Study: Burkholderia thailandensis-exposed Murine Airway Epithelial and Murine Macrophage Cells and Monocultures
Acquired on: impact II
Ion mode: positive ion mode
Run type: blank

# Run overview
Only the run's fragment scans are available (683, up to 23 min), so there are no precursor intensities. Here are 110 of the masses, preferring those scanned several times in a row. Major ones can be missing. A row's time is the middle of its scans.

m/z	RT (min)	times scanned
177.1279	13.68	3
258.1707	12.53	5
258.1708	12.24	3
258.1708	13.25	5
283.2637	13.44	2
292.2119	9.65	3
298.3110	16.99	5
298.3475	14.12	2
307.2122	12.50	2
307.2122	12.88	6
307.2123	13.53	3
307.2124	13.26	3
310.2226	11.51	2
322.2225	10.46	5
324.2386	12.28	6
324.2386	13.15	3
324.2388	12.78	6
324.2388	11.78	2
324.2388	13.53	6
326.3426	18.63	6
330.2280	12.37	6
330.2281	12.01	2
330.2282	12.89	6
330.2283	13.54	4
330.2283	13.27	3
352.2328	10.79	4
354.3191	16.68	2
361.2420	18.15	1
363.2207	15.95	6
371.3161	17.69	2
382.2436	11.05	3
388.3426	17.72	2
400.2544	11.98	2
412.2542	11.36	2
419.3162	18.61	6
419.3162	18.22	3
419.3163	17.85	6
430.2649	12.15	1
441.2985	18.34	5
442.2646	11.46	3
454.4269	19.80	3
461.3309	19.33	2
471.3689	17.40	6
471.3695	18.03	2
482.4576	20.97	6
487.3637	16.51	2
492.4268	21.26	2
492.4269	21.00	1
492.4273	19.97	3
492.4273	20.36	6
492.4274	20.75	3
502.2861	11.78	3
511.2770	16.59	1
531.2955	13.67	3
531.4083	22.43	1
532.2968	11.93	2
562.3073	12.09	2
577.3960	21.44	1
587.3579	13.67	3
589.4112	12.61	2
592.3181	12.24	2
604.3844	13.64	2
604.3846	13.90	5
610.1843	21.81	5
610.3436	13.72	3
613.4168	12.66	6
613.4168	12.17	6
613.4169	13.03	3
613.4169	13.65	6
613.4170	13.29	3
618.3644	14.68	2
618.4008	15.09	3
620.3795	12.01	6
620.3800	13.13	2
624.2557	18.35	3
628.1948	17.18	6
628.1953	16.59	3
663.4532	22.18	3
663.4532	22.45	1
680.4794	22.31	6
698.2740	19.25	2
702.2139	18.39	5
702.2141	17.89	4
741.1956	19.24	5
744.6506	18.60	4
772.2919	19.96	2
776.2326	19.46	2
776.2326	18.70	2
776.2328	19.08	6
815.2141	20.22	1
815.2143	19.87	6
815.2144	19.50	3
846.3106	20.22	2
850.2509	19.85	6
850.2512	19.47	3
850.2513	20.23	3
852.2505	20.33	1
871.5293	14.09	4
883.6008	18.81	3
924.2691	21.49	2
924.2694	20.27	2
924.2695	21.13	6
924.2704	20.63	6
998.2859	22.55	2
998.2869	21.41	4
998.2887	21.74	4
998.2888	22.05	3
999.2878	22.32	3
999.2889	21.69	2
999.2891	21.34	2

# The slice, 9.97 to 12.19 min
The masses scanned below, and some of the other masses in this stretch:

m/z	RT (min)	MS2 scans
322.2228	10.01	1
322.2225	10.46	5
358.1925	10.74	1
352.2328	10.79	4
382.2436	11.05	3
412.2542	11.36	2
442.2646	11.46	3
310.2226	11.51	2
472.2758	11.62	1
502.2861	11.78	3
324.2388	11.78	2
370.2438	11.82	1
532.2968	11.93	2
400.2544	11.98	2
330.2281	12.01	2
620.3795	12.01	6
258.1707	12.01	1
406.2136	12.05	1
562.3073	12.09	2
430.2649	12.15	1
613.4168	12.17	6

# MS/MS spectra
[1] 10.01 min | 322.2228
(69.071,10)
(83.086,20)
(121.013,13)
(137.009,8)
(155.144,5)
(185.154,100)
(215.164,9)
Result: Tentative composition C15H32NO6+.
Assigned peaks:
  69.071 = C5H9+
  83.086 = C6H11+
  121.013 = C3H5O5+
  137.009 = C3H5O6+
  155.144 = C10H19O+
  185.154 = C11H21O2+
  215.164 = C12H23O3+

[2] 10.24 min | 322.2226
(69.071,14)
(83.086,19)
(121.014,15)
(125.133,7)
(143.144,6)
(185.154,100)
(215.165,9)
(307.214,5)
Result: Tentative composition C15H32NO6+.
Assigned peaks:
  69.071 = C5H9+
  83.086 = C6H11+
  121.014 = C3H5O5+
  125.133 = C9H17+
  143.144 = C9H19O+
  185.154 = C11H21O2+
  215.165 = C12H23O3+

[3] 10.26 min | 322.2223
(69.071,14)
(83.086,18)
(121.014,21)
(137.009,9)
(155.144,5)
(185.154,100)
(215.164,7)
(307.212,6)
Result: Tentative composition C15H32NO6+.
Assigned peaks:
  69.071 = C5H9+
  83.086 = C6H11+
  121.014 = C3H5O5+
  137.009 = C3H5O6+
  155.144 = C10H19O+
  185.154 = C11H21O2+
  215.164 = C12H23O3+

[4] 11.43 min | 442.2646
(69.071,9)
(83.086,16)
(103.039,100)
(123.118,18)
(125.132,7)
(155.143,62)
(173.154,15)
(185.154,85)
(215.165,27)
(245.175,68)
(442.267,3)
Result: Likely formula C19H36O10 ([M+NH4]+, ion C19H40NO10+).
Assigned peaks:
  69.071 = C5H9+
  83.086 = C6H11+
  103.039 = C4H7O3+
  123.118 = C9H15+
  125.132 = C9H17+
  155.143 = C10H19O+
  173.154 = C10H21O2+
  185.154 = C11H21O2+
  215.165 = C12H23O3+
  245.175 = C13H25O4+
  442.267 = C19H40NO10+ precursor

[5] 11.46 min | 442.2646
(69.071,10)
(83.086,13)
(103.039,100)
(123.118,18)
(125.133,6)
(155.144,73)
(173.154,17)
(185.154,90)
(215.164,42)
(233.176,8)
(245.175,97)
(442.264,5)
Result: Likely formula C19H36O10 ([M+NH4]+, ion C19H40NO10+).
Assigned peaks:
  69.071 = C5H9+
  83.086 = C6H11+
  103.039 = C4H7O3+
  123.118 = C9H15+
  125.133 = C9H17+
  155.144 = C10H19O+
  173.154 = C10H21O2+
  185.154 = C11H21O2+
  215.164 = C12H23O3+
  233.176 = C12H25O4+
  245.175 = C13H25O4+
  442.264 = C19H40NO10+ precursor

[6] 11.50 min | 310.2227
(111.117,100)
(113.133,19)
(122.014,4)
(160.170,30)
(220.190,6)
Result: Formula candidates: C14H32NO6+, score 0.72. Under C14H32NO6+: fragment formulas: 220.190 C11H26NO3+, 160.170 C9H22NO+, 113.133 C8H17+, 111.117 C8H15+. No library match.

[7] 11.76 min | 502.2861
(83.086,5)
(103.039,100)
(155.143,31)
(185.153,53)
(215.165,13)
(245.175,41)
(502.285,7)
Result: Likely formula C21H40O12 ([M+NH4]+, ion C21H44NO12+).
Assigned peaks:
  83.086 = C6H11+
  103.039 = C4H7O3+
  155.143 = C10H19O+
  185.153 = C11H21O2+
  215.165 = C12H23O3+
  245.175 = C13H25O4+
  502.285 = C21H44NO12+ precursor

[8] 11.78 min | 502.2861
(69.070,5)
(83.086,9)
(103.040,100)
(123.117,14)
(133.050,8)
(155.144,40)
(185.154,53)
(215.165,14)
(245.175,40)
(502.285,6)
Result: Likely formula C21H40O12 ([M+NH4]+, ion C21H44NO12+).
Assigned peaks:
  69.070 = C5H9+
  83.086 = C6H11+
  103.040 = C4H7O3+
  123.117 = C9H15+
  133.050 = C5H9O4+
  155.144 = C10H19O+
  185.154 = C11H21O2+
  215.165 = C12H23O3+
  245.175 = C13H25O4+
  502.285 = C21H44NO12+ precursor

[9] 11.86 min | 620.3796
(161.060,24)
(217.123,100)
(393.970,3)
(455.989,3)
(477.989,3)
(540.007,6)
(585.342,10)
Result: Likely formula C34H50O9 ([M+NH4]+, ion C34H54NO9+).
Assigned peaks:
  161.060 = C10H9O2+
  217.123 = C14H17O2+
  585.342 = C34H49O8+
Ranked candidates for C34H50O9 [M+NH4]+:
  0.11 Cc1cc(CCC(=O)OCCOCCOCCOC(=O)CC(O)c2cc(C)c(O)c(C(C)(C)C)c2)cc(C(C)(C)C)c1O (in silico)
  0.07 Cc1cc(CCC(=O)OCCOCCOCCOC(=O)CCc2cc(CO)c(O)c(C(C)(C)C)c2)cc(C(C)(C)C)c1O (in silico)
  0.82 something else

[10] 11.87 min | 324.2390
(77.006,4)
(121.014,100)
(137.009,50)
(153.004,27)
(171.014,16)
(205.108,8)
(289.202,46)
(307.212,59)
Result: Neutral losses: NH3 to 307.212, H2O + NH3 to 289.202. No formula scored well. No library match.

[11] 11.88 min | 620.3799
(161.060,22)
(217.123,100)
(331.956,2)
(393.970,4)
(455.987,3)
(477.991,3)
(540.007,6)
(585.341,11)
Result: Likely formula C34H50O9 ([M+NH4]+, ion C34H54NO9+).
Assigned peaks:
  161.060 = C10H9O2+
  217.123 = C14H17O2+
  585.341 = C34H49O8+
Ranked candidates for C34H50O9 [M+NH4]+:
  0.11 Cc1cc(CCC(=O)OCCOCCOCCOC(=O)CC(O)c2cc(C)c(O)c(C(C)(C)C)c2)cc(C(C)(C)C)c1O (in silico)
  0.07 Cc1cc(CCC(=O)OCCOCCOCCOC(=O)CCc2cc(CO)c(O)c(C(C)(C)C)c2)cc(C(C)(C)C)c1O (in silico)
  0.82 something else

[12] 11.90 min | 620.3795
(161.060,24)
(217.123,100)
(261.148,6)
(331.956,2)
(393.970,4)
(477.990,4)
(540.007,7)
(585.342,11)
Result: Likely formula C34H50O9 ([M+NH4]+, ion C34H54NO9+).
Assigned peaks:
  161.060 = C10H9O2+
  217.123 = C14H17O2+
  261.148 = C16H21O3+
  585.342 = C34H49O8+
Ranked candidates for C34H50O9 [M+NH4]+:
  0.11 Cc1cc(CCC(=O)OCCOCCOCCOC(=O)CC(O)c2cc(C)c(O)c(C(C)(C)C)c2)cc(C(C)(C)C)c1O (in silico)
  0.07 Cc1cc(CCC(=O)OCCOCCOCCOC(=O)CCc2cc(CO)c(O)c(C(C)(C)C)c2)cc(C(C)(C)C)c1O (in silico)
  0.82 something else

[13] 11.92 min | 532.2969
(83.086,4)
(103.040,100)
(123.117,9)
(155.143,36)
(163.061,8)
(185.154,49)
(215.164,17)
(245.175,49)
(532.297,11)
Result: By mass alone: 123.117 C9H15+, 103.040 C4H7O3+. Formula candidates: C22H46NO13+, score 0.17. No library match.

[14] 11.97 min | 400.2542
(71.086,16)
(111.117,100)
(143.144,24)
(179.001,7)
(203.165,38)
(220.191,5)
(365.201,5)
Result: By mass alone: 143.144 C9H19O+, 111.117 C8H15+, 71.086 C5H11+. No formula scored well. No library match.

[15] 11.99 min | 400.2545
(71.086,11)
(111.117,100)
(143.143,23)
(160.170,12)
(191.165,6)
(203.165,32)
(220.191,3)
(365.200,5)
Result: Formula candidates: C17H38NO9+, score 0.59; C21H38NO4S+, score 0.08. Under C17H38NO9+: fragments: 203.165 C11H23O3+, 191.165 C10H23O3+, 160.170 C9H22NO+, 143.143 C9H19O+, 111.117 C8H15+, 71.086 C5H11+. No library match.

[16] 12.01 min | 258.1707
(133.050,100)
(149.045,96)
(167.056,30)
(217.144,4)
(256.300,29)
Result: Likely siloxane background ion.

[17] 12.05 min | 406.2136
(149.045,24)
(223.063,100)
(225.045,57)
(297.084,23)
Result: Tentative composition C24H28N3O3+.

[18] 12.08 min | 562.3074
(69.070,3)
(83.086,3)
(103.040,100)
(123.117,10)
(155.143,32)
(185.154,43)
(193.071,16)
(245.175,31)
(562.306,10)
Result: By mass alone: 123.117 C9H15+, 103.040 C4H7O3+. Formula candidates: C23H48NO14+, score 0.13. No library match.

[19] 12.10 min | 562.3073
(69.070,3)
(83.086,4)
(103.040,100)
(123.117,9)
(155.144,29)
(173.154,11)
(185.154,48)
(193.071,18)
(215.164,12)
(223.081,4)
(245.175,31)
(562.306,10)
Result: By mass alone: 173.154 C10H21O2+, 123.117 C9H15+, 103.040 C4H7O3+. Formula candidates: C23H48NO14+, score 0.13. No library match.

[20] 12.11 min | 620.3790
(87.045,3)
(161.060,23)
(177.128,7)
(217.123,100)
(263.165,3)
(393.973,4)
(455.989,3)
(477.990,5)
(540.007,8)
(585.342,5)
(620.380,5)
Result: Likely formula C34H50O9 ([M+NH4]+, ion C34H54NO9+).
Assigned peaks:
  161.060 = C10H9O2+
  177.128 = C12H17O+
  217.123 = C14H17O2+
  585.342 = C34H49O8+
  620.380 = C34H54NO9+ precursor
Ranked candidates for C34H50O9 [M+NH4]+:
  0.11 Cc1cc(CCC(=O)OCCOCCOCCOC(=O)CC(O)c2cc(C)c(O)c(C(C)(C)C)c2)cc(C(C)(C)C)c1O (in silico)
  0.07 Cc1cc(CCC(=O)OCCOCCOCCOC(=O)CCc2cc(CO)c(O)c(C(C)(C)C)c2)cc(C(C)(C)C)c1O (in silico)
  0.82 something else

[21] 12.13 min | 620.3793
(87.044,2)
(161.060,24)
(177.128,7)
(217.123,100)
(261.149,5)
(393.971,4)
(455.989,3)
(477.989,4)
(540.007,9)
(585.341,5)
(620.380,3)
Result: Likely formula C34H50O9 ([M+NH4]+, ion C34H54NO9+).
Assigned peaks:
  161.060 = C10H9O2+
  177.128 = C12H17O+
  217.123 = C14H17O2+
  261.149 = C16H21O3+
  585.341 = C34H49O8+
  620.380 = C34H54NO9+ precursor
Ranked candidates for C34H50O9 [M+NH4]+:
  0.11 Cc1cc(CCC(=O)OCCOCCOCCOC(=O)CC(O)c2cc(C)c(O)c(C(C)(C)C)c2)cc(C(C)(C)C)c1O (in silico)
  0.07 Cc1cc(CCC(=O)OCCOCCOCCOC(=O)CCc2cc(CO)c(O)c(C(C)(C)C)c2)cc(C(C)(C)C)c1O (in silico)
  0.82 something else

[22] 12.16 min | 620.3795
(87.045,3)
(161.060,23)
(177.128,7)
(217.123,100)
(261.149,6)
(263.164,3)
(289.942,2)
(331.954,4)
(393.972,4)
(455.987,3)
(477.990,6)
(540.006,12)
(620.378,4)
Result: Likely formula C34H50O9 ([M+NH4]+, ion C34H54NO9+).
Assigned peaks:
  161.060 = C10H9O2+
  177.128 = C12H17O+
  217.123 = C14H17O2+
  261.149 = C16H21O3+
  620.378 = C34H54NO9+ precursor
Ranked candidates for C34H50O9 [M+NH4]+:
  0.11 Cc1cc(CCC(=O)OCCOCCOCCOC(=O)CC(O)c2cc(C)c(O)c(C(C)(C)C)c2)cc(C(C)(C)C)c1O (in silico)
  0.07 Cc1cc(CCC(=O)OCCOCCOCCOC(=O)CCc2cc(CO)c(O)c(C(C)(C)C)c2)cc(C(C)(C)C)c1O (in silico)
  0.82 something else

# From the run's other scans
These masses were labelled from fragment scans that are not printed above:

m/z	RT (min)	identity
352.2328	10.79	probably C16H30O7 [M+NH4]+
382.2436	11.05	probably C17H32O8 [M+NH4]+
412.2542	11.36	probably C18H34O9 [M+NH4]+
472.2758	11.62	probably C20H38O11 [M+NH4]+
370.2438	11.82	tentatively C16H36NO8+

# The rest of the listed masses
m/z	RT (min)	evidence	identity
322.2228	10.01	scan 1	tentatively C15H32NO6+
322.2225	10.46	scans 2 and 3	tentatively C15H32NO6+
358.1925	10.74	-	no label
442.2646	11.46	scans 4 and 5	probably C19H36O10 [M+NH4]+
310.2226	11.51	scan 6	no label
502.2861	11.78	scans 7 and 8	probably C21H40O12 [M+NH4]+
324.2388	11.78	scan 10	no label
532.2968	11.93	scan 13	no label
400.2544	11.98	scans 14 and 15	no label
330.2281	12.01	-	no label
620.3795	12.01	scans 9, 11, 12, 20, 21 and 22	probably C34H50O9 [M+NH4]+
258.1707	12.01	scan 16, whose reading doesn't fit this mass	no label
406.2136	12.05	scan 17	tentatively C24H28N3O3+
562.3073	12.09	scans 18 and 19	no label
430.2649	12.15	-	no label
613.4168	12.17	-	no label